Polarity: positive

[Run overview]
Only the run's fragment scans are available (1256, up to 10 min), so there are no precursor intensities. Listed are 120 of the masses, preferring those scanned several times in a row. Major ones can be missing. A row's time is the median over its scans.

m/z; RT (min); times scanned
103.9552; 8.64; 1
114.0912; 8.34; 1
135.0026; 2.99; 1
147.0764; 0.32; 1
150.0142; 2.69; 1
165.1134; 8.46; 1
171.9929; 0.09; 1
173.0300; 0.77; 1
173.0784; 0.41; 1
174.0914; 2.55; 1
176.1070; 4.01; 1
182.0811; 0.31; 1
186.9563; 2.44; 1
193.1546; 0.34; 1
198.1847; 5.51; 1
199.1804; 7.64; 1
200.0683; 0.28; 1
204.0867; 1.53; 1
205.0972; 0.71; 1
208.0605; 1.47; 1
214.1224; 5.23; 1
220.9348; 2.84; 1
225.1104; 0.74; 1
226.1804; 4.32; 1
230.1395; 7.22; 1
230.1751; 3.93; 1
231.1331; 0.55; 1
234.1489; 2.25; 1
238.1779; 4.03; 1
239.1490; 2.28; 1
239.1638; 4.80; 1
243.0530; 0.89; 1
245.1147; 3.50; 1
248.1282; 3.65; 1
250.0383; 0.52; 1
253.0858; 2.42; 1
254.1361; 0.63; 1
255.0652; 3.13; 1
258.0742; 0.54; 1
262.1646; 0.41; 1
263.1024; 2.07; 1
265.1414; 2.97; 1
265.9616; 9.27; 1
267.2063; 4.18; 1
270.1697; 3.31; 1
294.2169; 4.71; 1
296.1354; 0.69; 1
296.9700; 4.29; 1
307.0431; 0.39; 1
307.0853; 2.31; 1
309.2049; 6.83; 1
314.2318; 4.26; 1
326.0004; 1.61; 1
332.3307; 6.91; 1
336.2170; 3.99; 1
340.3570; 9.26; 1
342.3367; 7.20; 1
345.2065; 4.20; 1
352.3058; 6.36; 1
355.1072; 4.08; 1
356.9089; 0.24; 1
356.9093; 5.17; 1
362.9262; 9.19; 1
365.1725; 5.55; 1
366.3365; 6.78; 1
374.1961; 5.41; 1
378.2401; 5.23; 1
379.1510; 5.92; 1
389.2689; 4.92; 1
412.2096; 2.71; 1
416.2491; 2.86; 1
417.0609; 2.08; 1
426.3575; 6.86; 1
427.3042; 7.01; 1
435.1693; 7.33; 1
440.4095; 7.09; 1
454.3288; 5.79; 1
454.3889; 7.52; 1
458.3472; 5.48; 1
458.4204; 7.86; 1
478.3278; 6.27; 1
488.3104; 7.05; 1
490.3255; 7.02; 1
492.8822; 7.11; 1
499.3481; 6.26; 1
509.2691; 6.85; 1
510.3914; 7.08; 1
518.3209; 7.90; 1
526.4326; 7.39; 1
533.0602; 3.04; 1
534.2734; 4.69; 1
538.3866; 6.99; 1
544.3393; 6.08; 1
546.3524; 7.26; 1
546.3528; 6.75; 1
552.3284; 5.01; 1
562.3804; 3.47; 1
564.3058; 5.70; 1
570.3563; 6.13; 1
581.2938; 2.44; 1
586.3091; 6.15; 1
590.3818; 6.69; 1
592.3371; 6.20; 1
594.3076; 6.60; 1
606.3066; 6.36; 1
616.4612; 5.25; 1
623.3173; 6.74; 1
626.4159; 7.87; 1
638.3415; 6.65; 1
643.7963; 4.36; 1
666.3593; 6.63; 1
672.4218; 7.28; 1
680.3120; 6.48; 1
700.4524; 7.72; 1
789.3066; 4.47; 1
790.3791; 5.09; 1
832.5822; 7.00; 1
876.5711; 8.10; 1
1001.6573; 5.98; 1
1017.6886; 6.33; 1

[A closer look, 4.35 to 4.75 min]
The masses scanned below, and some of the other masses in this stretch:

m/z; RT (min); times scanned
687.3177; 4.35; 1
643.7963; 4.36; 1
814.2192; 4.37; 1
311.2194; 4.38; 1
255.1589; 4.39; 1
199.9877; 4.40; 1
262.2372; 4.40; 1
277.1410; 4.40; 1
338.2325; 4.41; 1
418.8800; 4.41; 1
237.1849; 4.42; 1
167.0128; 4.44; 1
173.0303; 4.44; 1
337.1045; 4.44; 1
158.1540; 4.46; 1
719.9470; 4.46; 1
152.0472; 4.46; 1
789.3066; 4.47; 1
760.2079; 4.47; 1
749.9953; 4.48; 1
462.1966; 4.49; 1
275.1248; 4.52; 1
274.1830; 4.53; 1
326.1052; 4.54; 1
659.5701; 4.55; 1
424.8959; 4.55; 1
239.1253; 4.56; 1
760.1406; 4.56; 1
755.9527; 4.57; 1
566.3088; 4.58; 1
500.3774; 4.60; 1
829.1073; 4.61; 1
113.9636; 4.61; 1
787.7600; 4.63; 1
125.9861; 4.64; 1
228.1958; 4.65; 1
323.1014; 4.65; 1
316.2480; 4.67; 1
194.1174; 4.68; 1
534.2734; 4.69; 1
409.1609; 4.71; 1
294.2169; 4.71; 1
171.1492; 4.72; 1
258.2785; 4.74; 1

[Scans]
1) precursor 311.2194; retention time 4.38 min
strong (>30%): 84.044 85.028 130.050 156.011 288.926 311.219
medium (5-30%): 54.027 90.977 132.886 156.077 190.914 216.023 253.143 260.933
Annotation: Ion formula probably C16H32NaO4+. Another ion of the same compound would help confirm this.

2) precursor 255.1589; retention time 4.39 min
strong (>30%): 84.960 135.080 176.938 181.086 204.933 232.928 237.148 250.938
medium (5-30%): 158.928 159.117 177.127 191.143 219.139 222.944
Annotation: Ion C14H23O4+, likely [M+H]+ of C14H22O4; structure open. Some main peaks are unassigned, so the spectrum may be mixed.

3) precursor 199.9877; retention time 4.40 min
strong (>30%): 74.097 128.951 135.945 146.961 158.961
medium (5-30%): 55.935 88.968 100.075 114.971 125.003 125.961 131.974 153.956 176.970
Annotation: Likely inorganic or metal-containing ion.

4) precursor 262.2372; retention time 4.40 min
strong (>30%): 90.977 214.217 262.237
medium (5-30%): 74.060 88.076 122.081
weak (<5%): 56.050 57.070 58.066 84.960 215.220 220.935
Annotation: Ion formula C14H32NO3+; adduct and structure open. Class: Organonitrogen compounds.
Peak formulas, by exact mass:
- 262.237 C14H32NO3+ (precursor)
- 214.217 C13H28NO+
- 122.081 C4H12NO3+
- 88.076 C4H10NO+
- 74.060 C3H8NO+
- 58.066 C3H8N+
- 56.050 C3H6N+
Chance of each structure for C14H32NO3 [M]+:
- CCCCCCCCCC[N+](O)(CCO)CCO (in silico): 0.15
- none of these: 0.85

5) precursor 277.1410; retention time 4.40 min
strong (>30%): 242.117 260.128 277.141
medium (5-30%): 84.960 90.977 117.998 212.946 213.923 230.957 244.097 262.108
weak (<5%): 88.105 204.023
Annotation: Appears at about the same time as scan 2, and the two masses fit one molecule, C14H22O4, as [M+H]+ there and [M+Na]+ here. So this ion is probably C14H22NaO4+.

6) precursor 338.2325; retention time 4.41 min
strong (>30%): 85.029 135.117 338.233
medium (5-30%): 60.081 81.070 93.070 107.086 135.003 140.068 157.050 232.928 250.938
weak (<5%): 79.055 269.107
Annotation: Ion C19H32NO4+, likely [M+H]+ of C19H31NO4; structure open.
Peak formulas, by exact mass:
- 338.233 C19H32NO4+ (precursor)
- 157.050 C7H9O4+
- 135.117 C10H15+
- 107.086 C8H11+
- 93.070 C7H9+
- 85.029 C4H5O2+
- 81.070 C6H9+
- 79.055 C6H7+
- 60.081 C3H10N+

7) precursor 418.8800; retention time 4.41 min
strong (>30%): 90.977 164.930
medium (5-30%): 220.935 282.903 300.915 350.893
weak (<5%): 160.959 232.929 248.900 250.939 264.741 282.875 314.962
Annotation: Likely inorganic or metal-containing ion.

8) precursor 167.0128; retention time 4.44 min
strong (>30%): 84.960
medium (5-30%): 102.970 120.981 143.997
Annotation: Likely inorganic or metal-containing ion.

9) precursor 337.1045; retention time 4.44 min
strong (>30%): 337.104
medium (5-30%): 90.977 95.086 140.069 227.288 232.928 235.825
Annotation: Ion formula probably C18H18NaO5+. This scan alone may not settle the call.

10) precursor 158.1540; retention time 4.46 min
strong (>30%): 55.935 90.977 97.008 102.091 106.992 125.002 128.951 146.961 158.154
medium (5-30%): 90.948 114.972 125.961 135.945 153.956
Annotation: Ion C9H20NO+, likely [M+H]+ of C9H19NO; structure open. Some main peaks are unassigned, so the spectrum may be mixed.

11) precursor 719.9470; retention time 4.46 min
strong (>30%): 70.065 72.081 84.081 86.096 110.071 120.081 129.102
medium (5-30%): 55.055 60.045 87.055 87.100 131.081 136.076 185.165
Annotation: By mass alone: 136.076 C8H10NO+, 131.081 C5H11N2O2+, 129.102 C6H13N2O+, 120.081 C8H10N+, 110.071 C5H8N3+, 87.055 C3H7N2O+, 86.096 C5H12N+, 84.081 C5H10N+, 72.081 C4H10N+, 70.065 C4H8N+, 60.045 C2H6NO+, 55.055 C4H7+. Often a marker: 120.081 (phenylalanine immonium), 110.071 (histidine immonium), 86.096 (leucine or isoleucine immonium); isomers are possible. No formula scored well. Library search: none.

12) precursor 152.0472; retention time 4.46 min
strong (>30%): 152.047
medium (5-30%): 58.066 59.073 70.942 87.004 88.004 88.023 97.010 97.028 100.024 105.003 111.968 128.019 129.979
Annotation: Ion formula probably C6H11KNO+. Another ion of the same compound would help confirm this.

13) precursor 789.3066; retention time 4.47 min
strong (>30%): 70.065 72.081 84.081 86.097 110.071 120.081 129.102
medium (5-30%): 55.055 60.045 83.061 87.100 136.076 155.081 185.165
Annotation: By mass alone: 155.081 C7H11N2O2+, 136.076 C8H10NO+, 129.102 C6H13N2O+, 120.081 C8H10N+, 110.071 C5H8N3+, 86.097 C5H12N+, 84.081 C5H10N+, 83.061 C4H7N2+, 72.081 C4H10N+, 70.065 C4H8N+, 60.045 C2H6NO+, 55.055 C4H7+. Often a marker: 120.081 (phenylalanine immonium), 110.071 (histidine immonium), 84.081 (lysine or pipecolate immonium); isomers are possible. No formula scored well. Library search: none.

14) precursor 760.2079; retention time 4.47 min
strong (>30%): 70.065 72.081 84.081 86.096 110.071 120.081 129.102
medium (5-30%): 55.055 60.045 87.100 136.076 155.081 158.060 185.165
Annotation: By mass alone: 155.081 C7H11N2O2+, 136.076 C8H10NO+, 129.102 C6H13N2O+, 120.081 C8H10N+, 110.071 C5H8N3+, 86.096 C5H12N+, 84.081 C5H10N+, 72.081 C4H10N+, 70.065 C4H8N+, 60.045 C2H6NO+, 55.055 C4H7+. Often a marker: 120.081 (phenylalanine immonium), 110.071 (histidine immonium), 86.096 (leucine or isoleucine immonium); isomers are possible. No formula scored well. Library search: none.

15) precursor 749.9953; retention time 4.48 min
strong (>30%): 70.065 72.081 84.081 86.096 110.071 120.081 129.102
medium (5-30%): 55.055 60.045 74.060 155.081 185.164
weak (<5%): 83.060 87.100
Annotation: By mass alone: 155.081 C7H11N2O2+, 129.102 C6H13N2O+, 120.081 C8H10N+, 110.071 C5H8N3+, 86.096 C5H12N+, 84.081 C5H10N+, 74.060 C3H8NO+, 72.081 C4H10N+, 70.065 C4H8N+, 60.045 C2H6NO+, 55.055 C4H7+. Often a marker: 120.081 (phenylalanine immonium), 110.071 (histidine immonium), 86.096 (leucine or isoleucine immonium); isomers are possible. No formula scored well. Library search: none.

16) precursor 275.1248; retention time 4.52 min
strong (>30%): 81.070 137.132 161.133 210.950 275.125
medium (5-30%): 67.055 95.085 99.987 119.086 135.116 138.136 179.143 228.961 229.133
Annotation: Ion formula probably C14H20NaO4+. Another ion of the same compound would help confirm this.
Peak formulas, by exact mass:
- 275.125 C14H20NaO4+ (precursor)
- 179.143 C12H19O+
- 161.133 C12H17+
- 137.132 C10H17+
- 135.116 C10H15+
- 119.086 C9H11+
- 95.085 C7H11+
- 81.070 C6H9+
- 67.055 C5H7+

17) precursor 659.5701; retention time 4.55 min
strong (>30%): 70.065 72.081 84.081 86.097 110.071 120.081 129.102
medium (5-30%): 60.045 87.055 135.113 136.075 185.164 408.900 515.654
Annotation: By mass alone: 136.075 C8H10NO+, 135.113 C5H15N2O2+, 129.102 C6H13N2O+, 120.081 C8H10N+, 110.071 C5H8N3+, 87.055 C3H7N2O+, 86.097 C5H12N+, 84.081 C5H10N+, 72.081 C4H10N+, 70.065 C4H8N+, 60.045 C2H6NO+. Often a marker: 120.081 (phenylalanine immonium), 110.071 (histidine immonium), 86.097 (leucine or isoleucine immonium); isomers are possible. No formula scored well. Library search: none.

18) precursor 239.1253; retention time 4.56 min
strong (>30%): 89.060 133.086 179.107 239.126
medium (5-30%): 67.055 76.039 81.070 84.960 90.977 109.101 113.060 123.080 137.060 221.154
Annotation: [M+Na]+ of C11H20O4; best candidate, uncertain: Dimethyl azelate, COC(=O)CCCCCCCC(=O)OC. Class: Fatty Acyls. Another ion of the same compound would help confirm this.
Peak formulas, by exact mass:
- 239.126 C11H20NaO4+ (precursor)
- 179.107 C11H15O2+
- 137.060 C8H9O2+
- 133.086 C6H13O3+
- 123.080 C8H11O+
- 113.060 C6H9O2+
- 109.101 C8H13+
- 89.060 C4H9O2+
- 81.070 C6H9+
- 67.055 C5H7+

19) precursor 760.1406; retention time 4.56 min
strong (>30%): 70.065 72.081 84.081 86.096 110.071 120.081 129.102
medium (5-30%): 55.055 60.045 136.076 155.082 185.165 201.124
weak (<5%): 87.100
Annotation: By mass alone: 155.082 C7H11N2O2+, 136.076 C8H10NO+, 129.102 C6H13N2O+, 120.081 C8H10N+, 110.071 C5H8N3+, 86.096 C5H12N+, 84.081 C5H10N+, 72.081 C4H10N+, 70.065 C4H8N+, 60.045 C2H6NO+, 55.055 C4H7+. Often a marker: 120.081 (phenylalanine immonium), 110.071 (histidine immonium), 84.081 (lysine or pipecolate immonium); isomers are possible. No formula scored well. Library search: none.

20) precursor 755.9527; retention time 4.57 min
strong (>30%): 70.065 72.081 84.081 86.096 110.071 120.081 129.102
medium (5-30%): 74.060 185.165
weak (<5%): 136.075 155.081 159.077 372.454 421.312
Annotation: By mass alone: 129.102 C6H13N2O+, 120.081 C8H10N+, 110.071 C5H8N3+, 86.096 C5H12N+, 84.081 C5H10N+, 74.060 C3H8NO+, 72.081 C4H10N+, 70.065 C4H8N+. Often a marker: 120.081 (phenylalanine immonium), 110.071 (histidine immonium), 86.096 (leucine or isoleucine immonium); isomers are possible. No formula scored well. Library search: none.

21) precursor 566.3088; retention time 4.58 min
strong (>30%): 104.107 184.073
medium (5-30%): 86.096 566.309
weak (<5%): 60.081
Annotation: Ion formula probably C26H49NO10P+.
Peak formulas, by exact mass:
- 566.309 C26H49NO10P+ (precursor)
- 184.073 C5H15NO4P+
- 104.107 C5H14NO+
- 86.096 C5H12N+
- 60.081 C3H10N+

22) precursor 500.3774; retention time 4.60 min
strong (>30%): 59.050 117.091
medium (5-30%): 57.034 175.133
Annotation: [M+NH4]+ of C24H50O9; best candidate, uncertain: PPG (8), CC(O)COC(C)COC(C)COC(C)COC(C)COC(C)COC(C)COC(C)CO. Class: Organooxygen compounds.
Peak formulas, by exact mass:
- 175.133 C9H19O3+
- 117.091 C6H13O2+
- 59.050 C3H7O+
- 57.034 C3H5O+
Chance of each structure for C24H50O9 [M+NH4]+:
- PPG (8), CC(O)COC(C)COC(C)COC(C)COC(C)COC(C)COC(C)COC(C)CO: 0.59
- CC(O)COC(C)COC(C)COC(C)COCC(C)OCC(C)OCC(C)OCC(C)O: 0.06
- none of these: 0.35

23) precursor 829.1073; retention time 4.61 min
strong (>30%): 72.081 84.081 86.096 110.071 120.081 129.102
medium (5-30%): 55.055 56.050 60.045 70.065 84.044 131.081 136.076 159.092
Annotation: By mass alone: 159.092 C10H11N2+, 136.076 C8H10NO+, 131.081 C5H11N2O2+, 129.102 C6H13N2O+, 120.081 C8H10N+, 110.071 C5H8N3+, 86.096 C5H12N+, 84.081 C5H10N+, 84.044 C4H6NO+, 72.081 C4H10N+, 70.065 C4H8N+, 60.045 C2H6NO+, 56.050 C3H6N+, 55.055 C4H7+. Often a marker: 136.076 (tyrosine immonium), 120.081 (phenylalanine immonium), 110.071 (histidine immonium); isomers are possible. No formula scored well. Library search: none.

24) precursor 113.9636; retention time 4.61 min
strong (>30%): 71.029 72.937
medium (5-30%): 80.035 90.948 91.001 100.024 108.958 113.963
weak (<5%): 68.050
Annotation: Probably not a sample metabolite as such: iron adduct ion, FeC2H4NO+. This scan alone may not settle the call.

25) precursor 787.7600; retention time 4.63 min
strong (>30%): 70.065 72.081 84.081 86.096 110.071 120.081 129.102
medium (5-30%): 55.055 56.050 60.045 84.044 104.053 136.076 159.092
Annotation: By mass alone: 159.092 C10H11N2+, 136.076 C8H10NO+, 129.102 C6H13N2O+, 120.081 C8H10N+, 110.071 C5H8N3+, 86.096 C5H12N+, 84.081 C5H10N+, 84.044 C4H6NO+, 72.081 C4H10N+, 70.065 C4H8N+, 60.045 C2H6NO+, 56.050 C3H6N+, 55.055 C4H7+. Often a marker: 136.076 (tyrosine immonium), 120.081 (phenylalanine immonium), 110.071 (histidine immonium); isomers are possible. No formula scored well. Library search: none.

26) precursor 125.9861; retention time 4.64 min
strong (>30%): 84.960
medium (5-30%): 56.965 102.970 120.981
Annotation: Probably not a sample metabolite as such: calcium adduct ion, CaC3H4NO2+.

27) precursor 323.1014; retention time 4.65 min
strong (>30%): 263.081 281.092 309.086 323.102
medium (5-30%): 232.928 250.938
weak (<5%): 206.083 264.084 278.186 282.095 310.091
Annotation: [M+H]+ of C18H14N2O4; best candidate, uncertain: COC(=O)c1cc2c([nH]c3ccccc32)c(-c2ccc(CO)o2)n1.
Peak formulas, by exact mass:
- 323.102 C18H15N2O4+ (precursor)
- 309.086 C17H13N2O4+
- 281.092 C16H13N2O3+
- 263.081 C16H11N2O2+
Chance of each structure for C18H14N2O4 [M+H]+:
- COC(=O)c1cc2c([nH]c3ccccc32)c(-c2ccc(CO)o2)n1: 0.62
- none of these: 0.38

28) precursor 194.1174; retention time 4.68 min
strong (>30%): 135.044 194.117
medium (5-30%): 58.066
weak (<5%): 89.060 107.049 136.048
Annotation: [M]+ of C11H16NO2; best candidate, uncertain: (4-carboxyphenyl)methyl-trimethylazanium, C[N+](C)(C)Cc1ccc(C(=O)O)cc1.
Peak formulas, by exact mass:
- 194.117 C11H16NO2+ (precursor)
- 135.044 C8H7O2+
- 107.049 C7H7O+
- 58.066 C3H8N+
Chance of each structure for C11H16NO2 [M]+:
- (4-carboxyphenyl)methyl-trimethylazanium, C[N+](C)(C)Cc1ccc(C(=O)O)cc1: 0.58
- (3-carboxyphenyl)methyl-trimethylazanium, C[N+](C)(C)Cc1cccc(C(=O)O)c1: 0.06
- none of these: 0.36

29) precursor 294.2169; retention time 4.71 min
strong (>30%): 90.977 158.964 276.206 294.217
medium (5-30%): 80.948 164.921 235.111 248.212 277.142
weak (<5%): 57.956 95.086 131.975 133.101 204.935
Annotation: Precursor loses H2O to 276.206, CH2O2 to 248.212. No formula scored well. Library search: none.

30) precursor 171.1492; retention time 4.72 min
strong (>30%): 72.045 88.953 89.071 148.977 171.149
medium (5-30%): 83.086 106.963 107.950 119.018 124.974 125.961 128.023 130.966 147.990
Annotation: Ion C9H19N2O+, likely [M+H]+ of C9H18N2O; structure open. Some main peaks are unassigned, so the spectrum may be mixed.

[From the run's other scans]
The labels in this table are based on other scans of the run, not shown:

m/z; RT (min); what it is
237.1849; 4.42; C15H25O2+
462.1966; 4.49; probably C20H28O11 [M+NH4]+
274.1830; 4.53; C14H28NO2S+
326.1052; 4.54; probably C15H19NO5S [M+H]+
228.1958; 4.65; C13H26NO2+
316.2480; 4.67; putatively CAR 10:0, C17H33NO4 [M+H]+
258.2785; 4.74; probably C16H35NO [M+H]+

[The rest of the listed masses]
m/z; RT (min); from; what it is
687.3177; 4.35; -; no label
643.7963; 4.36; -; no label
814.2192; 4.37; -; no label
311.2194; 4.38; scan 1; tentatively C16H32NaO4+
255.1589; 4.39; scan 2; probably C14H22O4 [M+H]+ (the spectrum may be mixed)
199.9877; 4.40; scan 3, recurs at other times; probably an inorganic or metal-containing ion (perhaps background, or a peak's tail)
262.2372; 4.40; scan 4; C14H32NO3+
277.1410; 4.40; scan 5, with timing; probably [M+Na]+ of the molecule that gives 255.1589 (C14H22O4)
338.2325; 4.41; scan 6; probably C19H31NO4 [M+H]+
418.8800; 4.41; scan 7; probably an inorganic or metal-containing ion
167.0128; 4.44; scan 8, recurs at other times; probably an inorganic or metal-containing ion (perhaps background, or a peak's tail)
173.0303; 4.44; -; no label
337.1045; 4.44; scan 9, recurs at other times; tentatively C18H18NaO5+ (perhaps background, or a peak's tail)
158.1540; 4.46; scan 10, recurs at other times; probably C9H19NO [M+H]+ (the spectrum may be mixed) (perhaps background, or a peak's tail)
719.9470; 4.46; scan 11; no label
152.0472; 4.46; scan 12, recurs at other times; tentatively C6H11KNO+ (perhaps background, or a peak's tail)
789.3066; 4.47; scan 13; no label
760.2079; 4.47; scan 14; no label
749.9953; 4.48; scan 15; no label
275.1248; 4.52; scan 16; tentatively C14H20NaO4+
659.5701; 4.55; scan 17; no label
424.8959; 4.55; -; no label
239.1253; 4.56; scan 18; tentatively Dimethyl azelate, C11H20O4 [M+Na]+
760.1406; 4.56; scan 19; no label
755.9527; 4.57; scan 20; no label
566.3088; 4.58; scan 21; tentatively C26H49NO10P+
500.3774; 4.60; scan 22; tentatively PPG (8), C24H50O9 [M+NH4]+, usually a lab contaminant
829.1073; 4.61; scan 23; no label
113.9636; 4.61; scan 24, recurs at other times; probably an iron adduct ion (perhaps background, or a peak's tail)
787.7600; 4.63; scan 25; no label
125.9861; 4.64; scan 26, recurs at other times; probably a calcium adduct ion (perhaps background, or a peak's tail)
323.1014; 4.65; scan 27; tentatively COC(=O)c1cc2c([nH]c3ccccc32)c(-c2ccc(CO)o2)n1, C18H14N2O4 [M+H]+
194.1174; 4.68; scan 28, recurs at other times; tentatively (4-carboxyphenyl)methyl-trimethylazanium, C11H16NO2 [M]+, usually a lab contaminant (perhaps background, or a peak's tail)
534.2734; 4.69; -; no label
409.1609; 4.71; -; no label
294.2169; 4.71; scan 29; no label
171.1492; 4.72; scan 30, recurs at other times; probably C9H18N2O [M+H]+ (the spectrum may be mixed) (perhaps background, or a peak's tail)

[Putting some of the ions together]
- At 4.39 min, 2 masses probably come from one molecule, C14H22O4: 255.1589 [M+H]+ and 277.1410 [M+Na]+.